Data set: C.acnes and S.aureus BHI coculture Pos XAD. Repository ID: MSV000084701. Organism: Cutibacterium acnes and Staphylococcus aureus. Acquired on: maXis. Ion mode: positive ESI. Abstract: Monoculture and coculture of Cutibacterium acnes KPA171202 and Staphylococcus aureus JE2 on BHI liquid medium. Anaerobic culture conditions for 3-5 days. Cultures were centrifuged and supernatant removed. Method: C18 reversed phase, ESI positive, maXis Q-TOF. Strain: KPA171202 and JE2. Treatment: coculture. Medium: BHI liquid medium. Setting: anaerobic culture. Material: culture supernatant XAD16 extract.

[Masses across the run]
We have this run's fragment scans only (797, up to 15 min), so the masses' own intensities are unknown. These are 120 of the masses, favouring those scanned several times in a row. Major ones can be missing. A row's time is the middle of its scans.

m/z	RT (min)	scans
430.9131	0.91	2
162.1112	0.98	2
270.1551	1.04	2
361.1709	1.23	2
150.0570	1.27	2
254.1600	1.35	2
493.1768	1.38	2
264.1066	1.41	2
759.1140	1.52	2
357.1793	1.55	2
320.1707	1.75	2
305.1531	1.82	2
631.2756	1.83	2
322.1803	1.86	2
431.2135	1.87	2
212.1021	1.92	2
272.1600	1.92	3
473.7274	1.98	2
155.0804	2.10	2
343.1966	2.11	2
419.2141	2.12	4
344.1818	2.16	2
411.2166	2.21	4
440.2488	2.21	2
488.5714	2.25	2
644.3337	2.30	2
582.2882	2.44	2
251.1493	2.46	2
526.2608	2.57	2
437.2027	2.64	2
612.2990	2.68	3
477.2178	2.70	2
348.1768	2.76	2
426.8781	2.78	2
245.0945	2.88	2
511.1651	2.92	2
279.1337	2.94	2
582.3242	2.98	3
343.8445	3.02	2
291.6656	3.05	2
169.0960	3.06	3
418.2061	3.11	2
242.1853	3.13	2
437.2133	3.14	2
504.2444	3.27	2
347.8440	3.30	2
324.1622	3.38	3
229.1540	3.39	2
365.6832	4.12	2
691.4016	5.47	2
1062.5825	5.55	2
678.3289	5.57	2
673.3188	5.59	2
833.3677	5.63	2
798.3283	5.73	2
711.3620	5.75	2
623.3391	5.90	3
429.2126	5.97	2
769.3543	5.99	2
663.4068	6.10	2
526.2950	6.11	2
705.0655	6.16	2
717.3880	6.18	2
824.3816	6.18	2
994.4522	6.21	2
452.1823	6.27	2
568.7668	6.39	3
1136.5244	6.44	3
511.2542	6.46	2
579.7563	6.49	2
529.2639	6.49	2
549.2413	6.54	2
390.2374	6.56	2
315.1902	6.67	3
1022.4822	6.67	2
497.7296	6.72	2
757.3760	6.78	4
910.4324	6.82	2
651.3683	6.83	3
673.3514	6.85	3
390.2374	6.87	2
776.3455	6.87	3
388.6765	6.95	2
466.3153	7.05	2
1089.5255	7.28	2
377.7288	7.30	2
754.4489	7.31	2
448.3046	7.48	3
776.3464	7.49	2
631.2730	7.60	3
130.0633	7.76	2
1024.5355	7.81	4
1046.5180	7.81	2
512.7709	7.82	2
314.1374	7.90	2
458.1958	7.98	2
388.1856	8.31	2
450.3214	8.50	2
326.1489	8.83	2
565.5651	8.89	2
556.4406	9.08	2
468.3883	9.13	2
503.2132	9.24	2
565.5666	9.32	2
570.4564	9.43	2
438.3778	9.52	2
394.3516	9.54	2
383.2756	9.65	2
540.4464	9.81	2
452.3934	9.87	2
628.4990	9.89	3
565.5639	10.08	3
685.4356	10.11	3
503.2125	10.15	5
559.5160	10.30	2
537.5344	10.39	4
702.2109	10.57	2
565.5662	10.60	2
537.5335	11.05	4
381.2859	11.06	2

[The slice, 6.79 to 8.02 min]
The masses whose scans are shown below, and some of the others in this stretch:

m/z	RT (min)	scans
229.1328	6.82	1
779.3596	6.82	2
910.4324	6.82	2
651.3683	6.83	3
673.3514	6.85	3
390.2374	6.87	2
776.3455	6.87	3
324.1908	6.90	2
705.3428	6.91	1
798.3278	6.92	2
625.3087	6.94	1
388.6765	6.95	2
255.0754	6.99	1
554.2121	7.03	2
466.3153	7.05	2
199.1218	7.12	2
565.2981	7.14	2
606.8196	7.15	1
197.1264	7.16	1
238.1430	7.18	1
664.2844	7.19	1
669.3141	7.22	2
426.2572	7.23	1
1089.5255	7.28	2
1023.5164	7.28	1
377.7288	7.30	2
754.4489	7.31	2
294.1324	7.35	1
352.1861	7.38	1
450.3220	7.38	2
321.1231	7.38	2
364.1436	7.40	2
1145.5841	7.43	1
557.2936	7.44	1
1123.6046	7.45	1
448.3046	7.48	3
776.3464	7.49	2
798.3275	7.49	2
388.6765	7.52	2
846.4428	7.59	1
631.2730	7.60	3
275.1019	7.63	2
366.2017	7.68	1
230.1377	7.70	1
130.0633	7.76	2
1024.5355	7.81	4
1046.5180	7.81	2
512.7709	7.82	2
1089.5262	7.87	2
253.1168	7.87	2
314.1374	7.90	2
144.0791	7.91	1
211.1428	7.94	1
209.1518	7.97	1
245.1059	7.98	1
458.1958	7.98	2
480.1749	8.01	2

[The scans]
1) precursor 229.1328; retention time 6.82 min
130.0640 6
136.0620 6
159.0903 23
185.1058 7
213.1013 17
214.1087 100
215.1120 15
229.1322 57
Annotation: [M+H]+ of C14H16N2O, probably Aureusimine B, CC(C)c1ncc(Cc2ccccc2)[nH]c1=O. Likely class: Diazines.
Peaks: m/z 229.1322 C14H17N2O+ precursor; m/z 214.1087 C13H14N2O+•; m/z 213.1013 C13H13N2O+ (CH4 lost); m/z 185.1058 C12H13N2+ (C2H4O lost); m/z 159.0903 C10H11N2+ (C4H6O lost); m/z 130.0640 C9H8N+ (C5H9NO lost)
Structure candidates for C14H16N2O [M+H]+, most likely first: Aureusimine B, CC(C)c1ncc(Cc2ccccc2)[nH]c1=O 72%; something else 28%

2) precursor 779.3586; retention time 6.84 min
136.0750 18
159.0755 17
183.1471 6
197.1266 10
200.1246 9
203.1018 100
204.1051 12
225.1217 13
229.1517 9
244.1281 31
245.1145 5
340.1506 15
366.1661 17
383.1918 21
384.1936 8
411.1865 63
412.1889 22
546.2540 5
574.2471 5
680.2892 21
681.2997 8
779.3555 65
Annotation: Best ion formula, uncertain: C37H52N6NaO11+. This ion alone may not settle the call.
Peaks: m/z 779.3555 C37H52N6NaO11+ precursor; m/z 245.1145 C15H17O3+; m/z 225.1217 C11H17N2O3+; m/z 200.1246 C8H19NNaO3+; m/z 197.1266 C10H17N2O2+; m/z 183.1471 C10H19N2O+; m/z 159.0755 C6H11N2O3+; m/z 136.0750 C8H10NO+

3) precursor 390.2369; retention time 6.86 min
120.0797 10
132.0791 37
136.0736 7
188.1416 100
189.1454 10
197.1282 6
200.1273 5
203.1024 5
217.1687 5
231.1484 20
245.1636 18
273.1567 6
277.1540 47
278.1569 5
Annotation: Best ion formula, uncertain: C21H32N3O4+.
Peaks: m/z 277.1540 C15H21N2O3+ (C6H11NO lost); m/z 273.1567 C16H21N2O2+ (C5H11NO2 lost); m/z 245.1636 C15H21N2O+ (C6H11NO3 lost); m/z 231.1484 C14H19N2O+ (C7H13NO3 lost); m/z 217.1687 C14H21N2+ (C7H11NO4 lost); m/z 200.1273 C10H18NO3+ (C11H14N2O lost); m/z 197.1282 C10H17N2O2+ (C11H15NO2 lost); m/z 188.1416 C13H18N+; m/z 136.0736 C8H10NO+; m/z 132.0791 C9H10N+; m/z 120.0797 C8H10N+

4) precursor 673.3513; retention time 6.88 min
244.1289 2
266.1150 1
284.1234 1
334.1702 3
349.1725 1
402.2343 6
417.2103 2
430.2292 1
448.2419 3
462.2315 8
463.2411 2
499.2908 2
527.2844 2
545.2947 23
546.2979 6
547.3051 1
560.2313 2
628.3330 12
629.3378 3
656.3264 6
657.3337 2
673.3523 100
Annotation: Ion C31H50N6NaO9+, likely [M+Na]+ of C31H50N6O9; structure open.
Peaks: m/z 673.3523 C31H50N6NaO9+ precursor; m/z 560.2313 C24H35N5NaO9+ (C7H15N lost); m/z 545.2947 C28H41N4O7+ (C3H9N2NaO2 lost); m/z 527.2844 C28H39N4O6+; m/z 266.1150 C17H16NO2+

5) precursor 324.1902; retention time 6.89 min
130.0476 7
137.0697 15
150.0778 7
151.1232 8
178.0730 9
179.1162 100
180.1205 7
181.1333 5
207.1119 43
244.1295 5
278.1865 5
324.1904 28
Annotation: Ion C16H26N3O4+, likely [M+H]+ of C16H25N3O4; structure open.
Peaks: m/z 324.1904 C16H26N3O4+ precursor; m/z 207.1119 C11H15N2O2+ (C5H11NO2 lost); m/z 179.1162 C10H15N2O+ (C6H11NO3 lost); m/z 137.0697 C7H9N2O+ (C9H17NO3 lost)

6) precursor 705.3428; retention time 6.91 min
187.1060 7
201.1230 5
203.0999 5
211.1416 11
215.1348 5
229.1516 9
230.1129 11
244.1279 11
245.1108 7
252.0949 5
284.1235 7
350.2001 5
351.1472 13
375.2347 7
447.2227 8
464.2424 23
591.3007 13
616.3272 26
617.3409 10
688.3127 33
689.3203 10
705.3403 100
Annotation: Mass differences fit NH3 to 688.3127. Formula candidates: C32H53N2O15+, score 0.29.

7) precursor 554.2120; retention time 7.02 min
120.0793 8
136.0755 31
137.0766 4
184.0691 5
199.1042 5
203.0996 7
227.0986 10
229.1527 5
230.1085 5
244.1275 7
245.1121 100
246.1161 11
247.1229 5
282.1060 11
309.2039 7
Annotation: Best ion formula, uncertain: C28H32N3O9+. A better scan would help confirm this.
Peaks: m/z 282.1060 C12H16N3O5+; m/z 245.1121 C10H17N2O5+; m/z 244.1275 C10H18N3O4+; m/z 229.1527 C11H21N2O3+; m/z 184.0691 C7H10N3O3+; m/z 136.0755 C8H10NO+; m/z 120.0793 C8H10N+

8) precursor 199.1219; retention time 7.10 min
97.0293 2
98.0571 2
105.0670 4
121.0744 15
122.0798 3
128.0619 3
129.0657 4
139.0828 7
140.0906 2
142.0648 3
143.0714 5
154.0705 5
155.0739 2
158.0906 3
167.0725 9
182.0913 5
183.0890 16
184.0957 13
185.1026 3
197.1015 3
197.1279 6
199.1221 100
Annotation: Composition C13H15N2+; not identified further. A better scan would help confirm this.

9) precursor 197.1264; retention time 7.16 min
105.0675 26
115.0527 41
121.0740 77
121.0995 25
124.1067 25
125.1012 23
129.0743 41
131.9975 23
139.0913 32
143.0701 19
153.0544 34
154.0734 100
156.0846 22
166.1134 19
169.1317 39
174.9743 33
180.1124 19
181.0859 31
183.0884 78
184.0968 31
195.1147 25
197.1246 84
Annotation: Mass differences fit CO to 169.1317. Small ions: 121.0995 C9H13+.

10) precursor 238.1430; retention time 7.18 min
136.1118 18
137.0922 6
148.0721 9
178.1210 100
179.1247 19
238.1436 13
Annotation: Ion C13H20NO3+, likely [M+H]+ of C13H19NO3; structure open. A better scan would help confirm this.
Peaks: m/z 238.1436 C13H20NO3+ precursor; m/z 178.1210 C11H16NO+ (C2H4O2 lost); m/z 136.1118 C9H14N+ (C4H6O3 lost)

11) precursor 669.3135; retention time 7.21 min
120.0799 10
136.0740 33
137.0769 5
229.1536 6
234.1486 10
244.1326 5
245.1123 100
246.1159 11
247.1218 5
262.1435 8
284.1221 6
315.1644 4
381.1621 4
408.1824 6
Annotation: Best ion formula, uncertain: C39H45N2O8+. A better scan would help confirm this.
Peaks: m/z 381.1621 C18H25N2O7+; m/z 245.1123 C10H17N2O5+; m/z 244.1326 C15H18NO2+; m/z 229.1536 C11H21N2O3+; m/z 136.0740 C8H10NO+; m/z 120.0799 C8H10N+

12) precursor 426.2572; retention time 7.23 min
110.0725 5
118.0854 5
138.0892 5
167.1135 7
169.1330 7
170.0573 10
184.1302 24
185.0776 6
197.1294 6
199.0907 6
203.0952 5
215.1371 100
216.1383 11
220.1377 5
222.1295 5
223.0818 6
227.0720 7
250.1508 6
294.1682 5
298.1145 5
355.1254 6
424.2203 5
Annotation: Best ion formula, uncertain: C21H36N3O6+. A better scan would help confirm this.
Peaks: m/z 294.1682 C16H24NO4+ (C5H12N2O2 lost); m/z 215.1371 C10H19N2O3+; m/z 199.0907 C5H15N2O6+; m/z 169.1330 C9H17N2O+; m/z 118.0854 C5H12NO2+

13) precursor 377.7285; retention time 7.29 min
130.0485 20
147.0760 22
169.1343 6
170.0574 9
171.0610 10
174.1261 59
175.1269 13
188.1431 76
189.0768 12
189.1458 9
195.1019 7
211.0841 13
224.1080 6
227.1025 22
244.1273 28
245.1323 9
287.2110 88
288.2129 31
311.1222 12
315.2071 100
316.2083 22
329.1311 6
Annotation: Small ions: 174.1261 C12H16N+, 130.0485 C5H8NO3+.

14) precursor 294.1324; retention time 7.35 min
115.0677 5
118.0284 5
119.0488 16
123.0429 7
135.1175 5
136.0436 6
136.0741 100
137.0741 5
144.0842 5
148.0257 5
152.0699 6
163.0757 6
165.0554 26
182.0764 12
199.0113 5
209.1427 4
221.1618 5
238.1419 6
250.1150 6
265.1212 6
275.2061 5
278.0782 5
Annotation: Ion C15H20NO5+, likely [M+H]+ of C15H19NO5; structure open. Likely class: Carboxylic acids and derivatives.
Peaks: m/z 238.1419 C13H20NO3+ (C2O2 lost); m/z 165.0554 C12H7N+•; m/z 152.0699 C8H10NO2+ (C7H10O3 lost); m/z 136.0741 C8H10NO+ (C7H10O4 lost); m/z 123.0429 C7H7O2+ (C8H13NO3 lost); m/z 119.0488 C8H7O+ (C7H13NO4 lost); m/z 118.0284 C7H4NO+ (C8H16O4 lost)

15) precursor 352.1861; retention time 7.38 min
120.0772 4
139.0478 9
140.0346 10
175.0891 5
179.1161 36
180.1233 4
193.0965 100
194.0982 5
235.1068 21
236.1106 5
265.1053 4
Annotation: Best ion formula, uncertain: C17H26N3O5+.
Peaks: m/z 265.1053 C14H17O5+ (C3H9N3 lost); m/z 235.1068 C12H15N2O3+ (C5H11NO2 lost); m/z 193.0965 C10H13N2O2+ (C7H13NO3 lost); m/z 179.1161 C10H15N2O+ (C7H11NO4 lost)

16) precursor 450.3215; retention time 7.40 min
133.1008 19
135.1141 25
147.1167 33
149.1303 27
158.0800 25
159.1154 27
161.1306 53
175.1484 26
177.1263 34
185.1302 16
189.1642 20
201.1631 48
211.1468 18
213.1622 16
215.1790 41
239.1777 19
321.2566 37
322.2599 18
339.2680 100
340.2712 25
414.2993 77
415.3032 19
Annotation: Composition C26H44NO5+; not identified further.
Peaks: m/z 414.2993 C26H40NO3+ (2 H2O lost); m/z 321.2566 C24H33+; m/z 239.1777 C18H23+; m/z 215.1790 C16H23+; m/z 213.1622 C16H21+; m/z 211.1468 C16H19+; m/z 201.1631 C15H21+; m/z 185.1302 C14H17+; m/z 177.1263 C12H17O+; m/z 161.1306 C12H17+; m/z 159.1154 C12H15+; m/z 158.0800 C7H12NO3+; m/z 149.1303 C11H17+; m/z 133.1008 C10H13+

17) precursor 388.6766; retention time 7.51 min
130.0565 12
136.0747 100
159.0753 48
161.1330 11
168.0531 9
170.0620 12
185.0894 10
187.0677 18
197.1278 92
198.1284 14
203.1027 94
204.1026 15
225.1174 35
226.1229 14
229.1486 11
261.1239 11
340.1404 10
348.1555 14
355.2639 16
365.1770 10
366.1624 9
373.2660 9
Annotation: Unknown.

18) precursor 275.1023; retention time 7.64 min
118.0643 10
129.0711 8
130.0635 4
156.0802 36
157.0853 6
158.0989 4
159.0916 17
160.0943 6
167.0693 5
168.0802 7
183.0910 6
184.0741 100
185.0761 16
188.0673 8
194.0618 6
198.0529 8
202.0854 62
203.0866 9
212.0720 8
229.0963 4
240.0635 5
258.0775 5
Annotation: Formula candidates: C14H15N2O4+, score 0.96. Top candidate: [M+H]+ of C14H14N2O4. If C14H15N2O4+: fragments: 240.0635 C14H10NO3+, 229.0963 C13H13N2O2+, 202.0854 C12H12NO2+, 198.0529 C12H8NO2+, 183.0910 C12H11N2+, 168.0802 C12H10N+, 167.0693 C9H11O3+, 156.0802 C11H10N+, 130.0635 C9H8N+, 118.0643 C8H8N+.

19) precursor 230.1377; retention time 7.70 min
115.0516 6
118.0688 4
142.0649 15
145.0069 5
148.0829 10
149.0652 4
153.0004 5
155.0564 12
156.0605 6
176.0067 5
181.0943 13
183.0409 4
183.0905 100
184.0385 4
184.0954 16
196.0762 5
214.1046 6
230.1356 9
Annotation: Best ion formula, uncertain: C12H16N5+. A better scan would help confirm this.

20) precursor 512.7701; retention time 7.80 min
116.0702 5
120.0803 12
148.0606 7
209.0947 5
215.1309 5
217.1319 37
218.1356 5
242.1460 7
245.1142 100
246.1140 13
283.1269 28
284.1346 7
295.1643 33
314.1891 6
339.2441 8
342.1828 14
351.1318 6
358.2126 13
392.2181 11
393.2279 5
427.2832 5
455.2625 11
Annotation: Small ions: 120.0803 C8H10N+, 116.0702 C5H10NO2+.

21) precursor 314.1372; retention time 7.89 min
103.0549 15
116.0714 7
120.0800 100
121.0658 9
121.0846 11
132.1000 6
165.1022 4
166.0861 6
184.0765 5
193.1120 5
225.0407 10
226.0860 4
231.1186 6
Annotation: Ion C18H20NO4+, likely [M+H]+ of C18H19NO4; structure open.
Peaks: m/z 225.0407 C13H7NO3+•; m/z 132.1000 C6H14NO2+ (C12H6O2 lost); m/z 120.0800 C8H10N+ (C10H10O4 lost)
Structure candidates for C18H19NO4 [M+H]+, most likely first: O=C(CCc1ccc(O)cc1)NC(Cc1ccccc1)C(=O)O 14%; 2-[[2-(4-methoxyphenyl)acetyl]amino]-3-phenylpropanoic acid, COc1ccc(CC(=O)NC(Cc2ccccc2)C(=O)O)cc1 12%; 2-[[2-(3-methoxyphenyl)acetyl]amino]-3-phenylpropanoic acid, COc1cccc(CC(=O)NC(Cc2ccccc2)C(=O)O)c1 10%; 2-(3-phenoxypropanoylamino)-3-phenylpropanoic acid, O=C(CCOc1ccccc1)NC(Cc1ccccc1)C(=O)O 5%; something else 59%

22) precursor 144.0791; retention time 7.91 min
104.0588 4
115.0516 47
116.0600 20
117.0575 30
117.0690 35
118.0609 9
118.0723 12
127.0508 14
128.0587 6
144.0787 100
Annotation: Mass differences fit NH3 to 127.0508. Small ions: 117.0690 C9H9+.

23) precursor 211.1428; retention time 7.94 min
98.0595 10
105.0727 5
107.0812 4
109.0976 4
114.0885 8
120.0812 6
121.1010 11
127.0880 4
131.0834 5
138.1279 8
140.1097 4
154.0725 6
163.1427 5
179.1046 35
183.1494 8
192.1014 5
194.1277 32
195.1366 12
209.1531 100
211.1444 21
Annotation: Composition C11H19N2O2+; not identified further. Some main peaks are unassigned, so the spectrum may be mixed.

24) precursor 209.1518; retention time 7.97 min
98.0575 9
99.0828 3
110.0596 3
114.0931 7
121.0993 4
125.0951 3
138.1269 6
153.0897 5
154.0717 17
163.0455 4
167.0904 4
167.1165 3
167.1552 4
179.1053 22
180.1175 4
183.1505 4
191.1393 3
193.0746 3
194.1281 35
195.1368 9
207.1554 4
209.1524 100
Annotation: Ion C13H21O2+, likely [M+H]+ of C13H20O2; structure open. A better scan would help confirm this.
Peaks: m/z 209.1524 C13H21O2+ precursor; m/z 195.1368 C12H19O2+ (CH2 lost); m/z 194.1281 C12H18O2+•; m/z 179.1053 C11H15O2+ (C2H6 lost); m/z 153.0897 C9H13O2+ (C4H8 lost); m/z 125.0951 C8H13O+ (C5H8O lost); m/z 121.0993 C9H13+ (C4H8O2 lost)

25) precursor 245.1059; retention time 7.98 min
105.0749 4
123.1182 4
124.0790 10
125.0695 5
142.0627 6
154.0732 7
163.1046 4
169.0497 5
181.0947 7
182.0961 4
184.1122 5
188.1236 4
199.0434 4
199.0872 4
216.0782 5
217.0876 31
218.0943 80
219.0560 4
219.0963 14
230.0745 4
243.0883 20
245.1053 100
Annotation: Composition C17H13N2+; not identified further. A better scan would help confirm this.
Peaks: m/z 245.1053 C17H13N2+ precursor; m/z 218.0943 C16H12N+ (HCN lost); m/z 217.0876 C16H11N+•; m/z 216.0782 C16H10N+ (CH3N lost)

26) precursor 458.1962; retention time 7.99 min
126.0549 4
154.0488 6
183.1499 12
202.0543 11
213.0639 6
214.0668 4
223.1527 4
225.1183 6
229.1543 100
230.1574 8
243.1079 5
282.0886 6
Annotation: Best ion formula, uncertain: C20H32N3O7S+.
Peaks: m/z 282.0886 C12H16N3O3S+ (C8H16O4 lost); m/z 229.1543 C11H21N2O3+; m/z 223.1527 C10H23O5+; m/z 214.0668 C13H12NS+; m/z 213.0639 C12H9N2O2+; m/z 202.0543 C11H10N2S+•; m/z 154.0488 C7H8NO3+; m/z 126.0549 C6H8NO2+

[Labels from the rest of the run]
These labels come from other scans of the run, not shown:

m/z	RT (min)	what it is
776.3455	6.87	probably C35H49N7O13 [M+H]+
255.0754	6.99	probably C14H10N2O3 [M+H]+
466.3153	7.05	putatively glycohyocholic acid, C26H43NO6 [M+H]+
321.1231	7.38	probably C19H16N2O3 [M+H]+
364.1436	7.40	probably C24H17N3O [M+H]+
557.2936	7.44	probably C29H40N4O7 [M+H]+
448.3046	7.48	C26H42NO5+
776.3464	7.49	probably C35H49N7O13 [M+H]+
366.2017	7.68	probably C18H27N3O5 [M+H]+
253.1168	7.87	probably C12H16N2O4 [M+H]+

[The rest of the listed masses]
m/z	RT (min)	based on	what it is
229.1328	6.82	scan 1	likely Aureusimine B, C14H16N2O [M+H]+
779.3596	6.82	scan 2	tentatively C37H52N6NaO11+
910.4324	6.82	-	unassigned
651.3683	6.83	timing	probably [M+H]+ of the molecule that gives 673.3514 (C31H50N6O9)
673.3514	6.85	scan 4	probably C31H50N6O9 [M+Na]+
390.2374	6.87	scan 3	tentatively C21H32N3O4+
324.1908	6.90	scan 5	probably C16H25N3O4 [M+H]+
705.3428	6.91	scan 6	unassigned
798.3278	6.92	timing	probably [M+Na]+ of the molecule that gives 776.3455 (C35H49N7O13)
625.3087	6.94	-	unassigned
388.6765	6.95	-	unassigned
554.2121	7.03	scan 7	tentatively C28H32N3O9+
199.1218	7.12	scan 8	probably C13H15N2+
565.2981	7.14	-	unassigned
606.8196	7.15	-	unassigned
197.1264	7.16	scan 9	unassigned
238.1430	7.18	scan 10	probably C13H19NO3 [M+H]+
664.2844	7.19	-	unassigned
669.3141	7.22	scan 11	tentatively C39H45N2O8+
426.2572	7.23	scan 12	tentatively C21H36N3O6+
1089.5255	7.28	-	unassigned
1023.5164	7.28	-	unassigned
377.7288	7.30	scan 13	unassigned
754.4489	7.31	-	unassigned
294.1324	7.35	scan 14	probably C15H19NO5 [M+H]+
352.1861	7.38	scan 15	tentatively C17H26N3O5+
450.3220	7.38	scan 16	C26H44NO5+
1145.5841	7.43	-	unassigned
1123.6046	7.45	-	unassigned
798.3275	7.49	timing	probably [M+Na]+ of the molecule that gives 776.3464 (C35H49N7O13)
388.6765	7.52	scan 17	unassigned
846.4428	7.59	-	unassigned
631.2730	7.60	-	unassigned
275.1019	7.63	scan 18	unassigned
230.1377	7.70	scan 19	tentatively C12H16N5+
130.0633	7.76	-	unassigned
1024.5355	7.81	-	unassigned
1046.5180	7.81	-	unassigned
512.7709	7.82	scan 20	unassigned
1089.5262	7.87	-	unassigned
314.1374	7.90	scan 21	probably C18H19NO4 [M+H]+
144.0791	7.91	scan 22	unassigned
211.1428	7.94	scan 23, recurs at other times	probably C11H19N2O2+ (the spectrum may be mixed) (perhaps background, or a peak's tail)
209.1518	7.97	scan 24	probably C13H20O2 [M+H]+
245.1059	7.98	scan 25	probably C17H13N2+
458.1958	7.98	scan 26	tentatively C20H32N3O7S+
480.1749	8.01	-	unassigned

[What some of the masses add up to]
- At 6.85 min, 2 masses probably come from one molecule, C31H50N6O9: 673.3514 [M+Na]+ and 651.3683 [M+H]+.
- At 6.87 min, 2 masses probably come from one molecule, C35H49N7O13: 776.3455 [M+H]+ and 798.3278 [M+Na]+.
- At 7.49 min, 2 masses probably come from one molecule, C35H49N7O13: 776.3464 [M+H]+ and 798.3275 [M+Na]+.